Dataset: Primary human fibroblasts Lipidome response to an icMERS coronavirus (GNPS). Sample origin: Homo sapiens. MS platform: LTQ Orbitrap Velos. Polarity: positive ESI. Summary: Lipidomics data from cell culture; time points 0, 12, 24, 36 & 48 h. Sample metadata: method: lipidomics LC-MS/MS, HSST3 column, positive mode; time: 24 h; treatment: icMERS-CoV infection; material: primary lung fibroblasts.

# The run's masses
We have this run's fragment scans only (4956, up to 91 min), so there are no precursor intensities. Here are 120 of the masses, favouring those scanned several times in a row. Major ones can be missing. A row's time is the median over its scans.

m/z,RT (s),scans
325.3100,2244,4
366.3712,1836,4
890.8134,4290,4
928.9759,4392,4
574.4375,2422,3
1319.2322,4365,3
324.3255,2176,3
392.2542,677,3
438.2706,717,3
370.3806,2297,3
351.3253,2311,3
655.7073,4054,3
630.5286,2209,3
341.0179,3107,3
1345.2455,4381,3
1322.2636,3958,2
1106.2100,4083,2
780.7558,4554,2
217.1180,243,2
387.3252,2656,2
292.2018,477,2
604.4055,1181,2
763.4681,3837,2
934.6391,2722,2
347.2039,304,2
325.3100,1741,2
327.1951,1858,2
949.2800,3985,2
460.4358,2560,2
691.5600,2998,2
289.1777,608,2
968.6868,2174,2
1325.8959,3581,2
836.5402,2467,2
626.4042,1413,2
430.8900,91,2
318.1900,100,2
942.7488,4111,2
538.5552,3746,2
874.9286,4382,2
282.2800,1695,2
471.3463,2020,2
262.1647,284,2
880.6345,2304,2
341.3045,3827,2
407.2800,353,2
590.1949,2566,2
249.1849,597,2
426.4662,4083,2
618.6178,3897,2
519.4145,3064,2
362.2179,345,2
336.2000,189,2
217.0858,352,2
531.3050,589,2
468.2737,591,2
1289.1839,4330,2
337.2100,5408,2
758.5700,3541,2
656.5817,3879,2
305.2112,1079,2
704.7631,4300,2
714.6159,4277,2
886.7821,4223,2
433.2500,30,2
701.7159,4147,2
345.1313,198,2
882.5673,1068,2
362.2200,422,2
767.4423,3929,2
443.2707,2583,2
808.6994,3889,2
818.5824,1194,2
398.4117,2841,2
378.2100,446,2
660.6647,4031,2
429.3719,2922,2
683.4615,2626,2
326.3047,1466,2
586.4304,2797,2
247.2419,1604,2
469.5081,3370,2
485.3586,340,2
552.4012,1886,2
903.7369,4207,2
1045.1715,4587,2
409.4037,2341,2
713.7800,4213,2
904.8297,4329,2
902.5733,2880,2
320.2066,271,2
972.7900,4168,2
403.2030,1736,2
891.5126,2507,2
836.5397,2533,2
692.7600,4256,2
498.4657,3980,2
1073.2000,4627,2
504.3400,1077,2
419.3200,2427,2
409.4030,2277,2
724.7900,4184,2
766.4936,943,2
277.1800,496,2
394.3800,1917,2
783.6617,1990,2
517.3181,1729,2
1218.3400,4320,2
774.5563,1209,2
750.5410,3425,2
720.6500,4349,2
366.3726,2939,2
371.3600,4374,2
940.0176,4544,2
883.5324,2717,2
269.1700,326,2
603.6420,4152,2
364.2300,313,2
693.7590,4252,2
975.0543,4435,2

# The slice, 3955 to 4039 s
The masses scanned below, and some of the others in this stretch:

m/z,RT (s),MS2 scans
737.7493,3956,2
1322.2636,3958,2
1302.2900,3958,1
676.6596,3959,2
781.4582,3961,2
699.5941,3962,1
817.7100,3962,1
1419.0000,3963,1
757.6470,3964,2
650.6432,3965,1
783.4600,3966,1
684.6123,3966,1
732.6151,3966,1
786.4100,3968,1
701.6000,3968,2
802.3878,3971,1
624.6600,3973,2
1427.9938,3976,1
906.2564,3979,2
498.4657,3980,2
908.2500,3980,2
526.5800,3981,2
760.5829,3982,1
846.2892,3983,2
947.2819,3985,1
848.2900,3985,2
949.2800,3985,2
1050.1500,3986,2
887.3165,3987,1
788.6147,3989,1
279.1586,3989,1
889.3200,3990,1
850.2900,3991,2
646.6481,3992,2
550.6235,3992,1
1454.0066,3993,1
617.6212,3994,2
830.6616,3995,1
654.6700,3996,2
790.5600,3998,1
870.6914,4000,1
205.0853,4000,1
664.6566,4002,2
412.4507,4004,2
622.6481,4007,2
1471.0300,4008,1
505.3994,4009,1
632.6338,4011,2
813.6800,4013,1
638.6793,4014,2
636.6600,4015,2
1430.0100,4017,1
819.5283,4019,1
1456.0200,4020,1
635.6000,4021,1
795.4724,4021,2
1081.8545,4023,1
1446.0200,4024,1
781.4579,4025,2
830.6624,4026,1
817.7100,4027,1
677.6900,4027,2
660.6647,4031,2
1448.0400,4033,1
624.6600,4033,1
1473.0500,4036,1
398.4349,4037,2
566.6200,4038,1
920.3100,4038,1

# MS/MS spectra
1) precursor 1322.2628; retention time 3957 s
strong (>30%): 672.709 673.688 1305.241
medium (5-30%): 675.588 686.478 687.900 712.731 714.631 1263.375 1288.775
Best ion formula, uncertain: C84H166N2NaO6+. Another ion of the same compound would help confirm this. Much of the strong signal is not assigned to this ion.

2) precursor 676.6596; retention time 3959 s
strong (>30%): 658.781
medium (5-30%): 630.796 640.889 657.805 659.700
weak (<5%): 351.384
Reads as inorganic or metal-containing ion.

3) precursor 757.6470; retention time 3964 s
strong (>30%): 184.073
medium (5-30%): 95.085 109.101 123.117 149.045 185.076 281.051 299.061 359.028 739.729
By mass alone: 123.117 C9H15+, 109.101 C8H13+, 95.085 C7H11+.

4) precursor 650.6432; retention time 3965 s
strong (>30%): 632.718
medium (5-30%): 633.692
Best ion formula, uncertain: C42H84NO3+.

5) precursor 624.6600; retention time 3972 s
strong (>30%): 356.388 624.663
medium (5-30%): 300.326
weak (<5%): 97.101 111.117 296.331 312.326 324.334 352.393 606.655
By mass alone: 111.117 C8H15+, 97.101 C7H13+.

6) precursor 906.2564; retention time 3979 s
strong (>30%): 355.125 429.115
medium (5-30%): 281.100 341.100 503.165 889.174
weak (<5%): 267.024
Reads as siloxane background ion. A better scan would help confirm this.

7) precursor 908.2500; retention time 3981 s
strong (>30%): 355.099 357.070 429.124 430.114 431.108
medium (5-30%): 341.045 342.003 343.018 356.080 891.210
Reads as siloxane background ion. A better scan would help confirm this.

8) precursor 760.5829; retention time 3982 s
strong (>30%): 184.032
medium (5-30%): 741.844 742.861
Best ion formula, uncertain: C42H83NO8P+. Class: Glycerophospholipids.

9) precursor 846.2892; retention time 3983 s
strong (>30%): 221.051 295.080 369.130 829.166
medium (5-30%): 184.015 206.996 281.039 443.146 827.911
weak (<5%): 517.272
Reads as siloxane background ion. A better scan would help confirm this.

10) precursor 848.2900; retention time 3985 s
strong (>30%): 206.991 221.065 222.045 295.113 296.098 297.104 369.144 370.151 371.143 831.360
Reads as siloxane background ion. A better scan would help confirm this.

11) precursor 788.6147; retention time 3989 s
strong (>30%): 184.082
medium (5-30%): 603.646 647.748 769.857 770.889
The ion is C44H87NO8P+.

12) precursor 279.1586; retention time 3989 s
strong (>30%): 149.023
Likely formula C16H22O4 ([M+H]+, ion C16H23O4+). Class: Benzene and substituted derivatives. A better scan would help confirm this.
Fragment ions: m/z 149.023 C8H5O3+

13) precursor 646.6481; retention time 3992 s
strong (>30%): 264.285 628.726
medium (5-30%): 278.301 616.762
The ion is C43H84NO2+. A better scan would help confirm this. Much of the strong signal is not assigned to this ion.

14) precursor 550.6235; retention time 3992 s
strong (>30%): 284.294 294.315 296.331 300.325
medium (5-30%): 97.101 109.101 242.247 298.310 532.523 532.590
By mass alone: 109.101 C8H13+, 97.101 C7H13+.

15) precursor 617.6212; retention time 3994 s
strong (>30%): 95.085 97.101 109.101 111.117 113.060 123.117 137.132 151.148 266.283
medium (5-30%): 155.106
Formula candidates: C42H81O2+, score 0.55. Under C42H81O2+: fragments: 155.106 C9H15O2+, 151.148 C11H19+, 137.132 C10H17+, 123.117 C9H15+, 113.060 C6H9O2+, 111.117 C8H15+, 109.101 C8H13+, 97.101 C7H13+, 95.085 C7H11+.

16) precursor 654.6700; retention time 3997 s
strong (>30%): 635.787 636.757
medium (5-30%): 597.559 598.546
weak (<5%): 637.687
Reads as inorganic or metal-containing ion.

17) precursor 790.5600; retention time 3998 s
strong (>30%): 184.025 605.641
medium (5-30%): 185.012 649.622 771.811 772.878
The ion is C42H81NO10P+. A better scan would help confirm this. Much of the strong signal is not assigned to this ion.

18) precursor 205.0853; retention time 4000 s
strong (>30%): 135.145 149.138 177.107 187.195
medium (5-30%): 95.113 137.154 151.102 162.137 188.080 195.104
Best ion formula, uncertain: C12H13O3+. A better scan would help confirm this. Much of the strong signal is not assigned to this ion.

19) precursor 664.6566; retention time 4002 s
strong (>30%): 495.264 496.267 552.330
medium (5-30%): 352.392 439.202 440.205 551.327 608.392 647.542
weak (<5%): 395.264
Best ion formula, uncertain: C43H86NO3+. Much of the strong signal is not assigned to this ion.

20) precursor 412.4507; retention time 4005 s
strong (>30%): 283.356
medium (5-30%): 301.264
The ion is C27H58NO+. A better scan would help confirm this. Much of the strong signal is not assigned to this ion.

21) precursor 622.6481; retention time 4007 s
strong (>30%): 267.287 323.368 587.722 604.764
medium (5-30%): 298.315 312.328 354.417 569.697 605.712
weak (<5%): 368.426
Best ion formula, uncertain: C41H84NO2+. A better scan would help confirm this.

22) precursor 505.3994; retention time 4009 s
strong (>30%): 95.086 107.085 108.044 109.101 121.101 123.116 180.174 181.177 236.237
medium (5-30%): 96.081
Best ion formula, uncertain: C30H53N2O4+. A better scan would help confirm this.
Fragment ions: m/z 95.086 C7H11+ | m/z 96.081 C6H10N+ | m/z 107.085 C8H11+ | m/z 108.044 C6H6NO+ | m/z 109.101 C8H13+ | m/z 121.101 C9H13+ | m/z 123.116 C9H15+ | m/z 180.174 C12H22N+ | m/z 236.237 C16H30N+

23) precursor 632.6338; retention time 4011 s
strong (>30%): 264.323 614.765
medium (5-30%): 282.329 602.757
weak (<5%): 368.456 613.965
The ion is C42H82NO2+. A better scan would help confirm this. Much of the strong signal is not assigned to this ion.

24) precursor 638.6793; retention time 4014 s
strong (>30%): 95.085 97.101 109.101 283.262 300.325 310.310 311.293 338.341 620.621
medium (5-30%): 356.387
Best ion formula, uncertain: C42H88NO2+. A better scan would help confirm this.
Fragment ions: m/z 95.085 C7H11+ | m/z 97.101 C7H13+ | m/z 109.101 C8H13+ | m/z 283.262 C18H35O2+ | m/z 300.325 C19H42NO+ | m/z 310.310 C20H40NO+ | m/z 311.293 C20H39O2+ | m/z 338.341 C22H44NO+ | m/z 356.387 C23H50NO+

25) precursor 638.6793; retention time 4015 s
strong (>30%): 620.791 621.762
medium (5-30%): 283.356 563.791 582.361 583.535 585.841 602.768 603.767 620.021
Best ion formula, uncertain: C42H88NO2+. A better scan would help confirm this.

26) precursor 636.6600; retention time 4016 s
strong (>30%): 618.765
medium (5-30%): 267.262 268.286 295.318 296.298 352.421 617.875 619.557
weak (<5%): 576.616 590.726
The ion is C42H86NO2+. A better scan would help confirm this.

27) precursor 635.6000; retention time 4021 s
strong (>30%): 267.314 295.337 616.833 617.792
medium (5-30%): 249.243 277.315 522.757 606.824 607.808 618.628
Reads as inorganic or metal-containing ion.

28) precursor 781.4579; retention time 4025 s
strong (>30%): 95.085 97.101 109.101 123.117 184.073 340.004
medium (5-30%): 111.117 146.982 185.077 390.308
By mass alone: 123.117 C9H15+, 111.117 C8H15+, 109.101 C8H13+, 97.101 C7H13+, 95.085 C7H11+.

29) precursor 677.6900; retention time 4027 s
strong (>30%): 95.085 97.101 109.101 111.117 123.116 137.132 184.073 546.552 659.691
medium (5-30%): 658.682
By mass alone: 137.132 C10H17+, 123.116 C9H15+, 111.117 C8H15+, 109.101 C8H13+, 97.101 C7H13+, 95.085 C7H11+.

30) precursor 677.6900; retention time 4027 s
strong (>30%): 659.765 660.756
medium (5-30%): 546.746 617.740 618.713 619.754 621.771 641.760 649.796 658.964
Reads as inorganic or metal-containing ion.

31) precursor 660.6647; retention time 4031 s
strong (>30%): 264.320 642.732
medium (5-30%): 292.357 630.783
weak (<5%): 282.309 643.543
Best ion formula, uncertain: C44H86NO2+. A better scan would help confirm this. Much of the strong signal is not assigned to this ion.

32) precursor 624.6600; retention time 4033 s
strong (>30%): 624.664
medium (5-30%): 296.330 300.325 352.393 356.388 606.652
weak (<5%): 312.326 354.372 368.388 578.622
Neutral losses: H2O to 606.652.

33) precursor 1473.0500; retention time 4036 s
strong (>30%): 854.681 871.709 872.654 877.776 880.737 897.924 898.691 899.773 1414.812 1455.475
Best ion formula, uncertain: C81H152NO17P2+. Much of the strong signal is not assigned to this ion.

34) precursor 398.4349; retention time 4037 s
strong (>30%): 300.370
Best ion formula, uncertain: C26H56NO+. Much of the strong signal is not assigned to this ion.

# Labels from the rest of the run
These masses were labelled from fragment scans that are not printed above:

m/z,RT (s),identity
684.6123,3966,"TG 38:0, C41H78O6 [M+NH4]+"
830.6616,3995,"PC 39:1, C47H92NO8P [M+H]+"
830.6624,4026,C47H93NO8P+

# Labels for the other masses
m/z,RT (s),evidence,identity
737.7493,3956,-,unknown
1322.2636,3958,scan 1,tentatively C84H166N2NaO6+ (the spectrum may be mixed)
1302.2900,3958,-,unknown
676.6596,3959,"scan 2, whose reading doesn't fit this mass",unknown
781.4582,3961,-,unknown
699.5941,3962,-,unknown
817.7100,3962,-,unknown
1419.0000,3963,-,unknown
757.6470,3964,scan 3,unknown
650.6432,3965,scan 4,tentatively C42H84NO3+
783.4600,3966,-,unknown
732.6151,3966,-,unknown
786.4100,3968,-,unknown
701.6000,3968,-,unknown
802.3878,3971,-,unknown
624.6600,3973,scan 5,unknown
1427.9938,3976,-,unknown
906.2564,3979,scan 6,probably a siloxane background ion
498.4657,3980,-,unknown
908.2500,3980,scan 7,probably a siloxane background ion
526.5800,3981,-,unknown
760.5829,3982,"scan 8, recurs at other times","tentatively C42H83NO8P+ (perhaps background, or a peak's tail)"
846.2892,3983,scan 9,probably a siloxane background ion
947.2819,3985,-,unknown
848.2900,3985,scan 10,probably a siloxane background ion
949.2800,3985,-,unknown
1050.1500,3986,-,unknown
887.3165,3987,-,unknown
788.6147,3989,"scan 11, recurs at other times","probably C44H87NO8P+ (perhaps background, or a peak's tail)"
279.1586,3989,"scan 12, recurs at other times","probably C16H22O4 [M+H]+ (perhaps background, or a peak's tail)"
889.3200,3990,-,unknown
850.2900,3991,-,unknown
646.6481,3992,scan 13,probably C43H84NO2+ (the spectrum may be mixed)
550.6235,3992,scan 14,unknown
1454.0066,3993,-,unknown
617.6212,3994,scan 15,unknown
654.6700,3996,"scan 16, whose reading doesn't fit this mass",unknown
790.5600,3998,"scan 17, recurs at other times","probably C42H81NO10P+ (the spectrum may be mixed) (perhaps background, or a peak's tail)"
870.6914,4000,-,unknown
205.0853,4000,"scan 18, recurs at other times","tentatively C12H13O3+ (the spectrum may be mixed) (perhaps background, or a peak's tail)"
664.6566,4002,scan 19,tentatively C43H86NO3+ (the spectrum may be mixed)
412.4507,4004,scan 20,probably C27H58NO+ (the spectrum may be mixed)
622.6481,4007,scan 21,tentatively C41H84NO2+
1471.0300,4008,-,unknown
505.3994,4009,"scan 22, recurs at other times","tentatively C30H53N2O4+ (perhaps background, or a peak's tail)"
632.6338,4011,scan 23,probably C42H82NO2+ (the spectrum may be mixed)
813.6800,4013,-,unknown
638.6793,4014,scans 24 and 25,tentatively C42H88NO2+
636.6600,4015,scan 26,probably C42H86NO2+
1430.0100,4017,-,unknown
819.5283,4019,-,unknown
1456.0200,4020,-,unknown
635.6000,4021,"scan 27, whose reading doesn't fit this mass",unknown
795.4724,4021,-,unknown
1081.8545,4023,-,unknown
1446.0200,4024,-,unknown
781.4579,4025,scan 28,unknown
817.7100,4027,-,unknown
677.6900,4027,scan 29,unknown
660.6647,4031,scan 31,tentatively C44H86NO2+ (the spectrum may be mixed)
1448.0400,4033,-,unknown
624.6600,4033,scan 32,unknown
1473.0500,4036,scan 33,tentatively C81H152NO17P2+ (the spectrum may be mixed)
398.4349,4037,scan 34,tentatively C26H56NO+ (the spectrum may be mixed)
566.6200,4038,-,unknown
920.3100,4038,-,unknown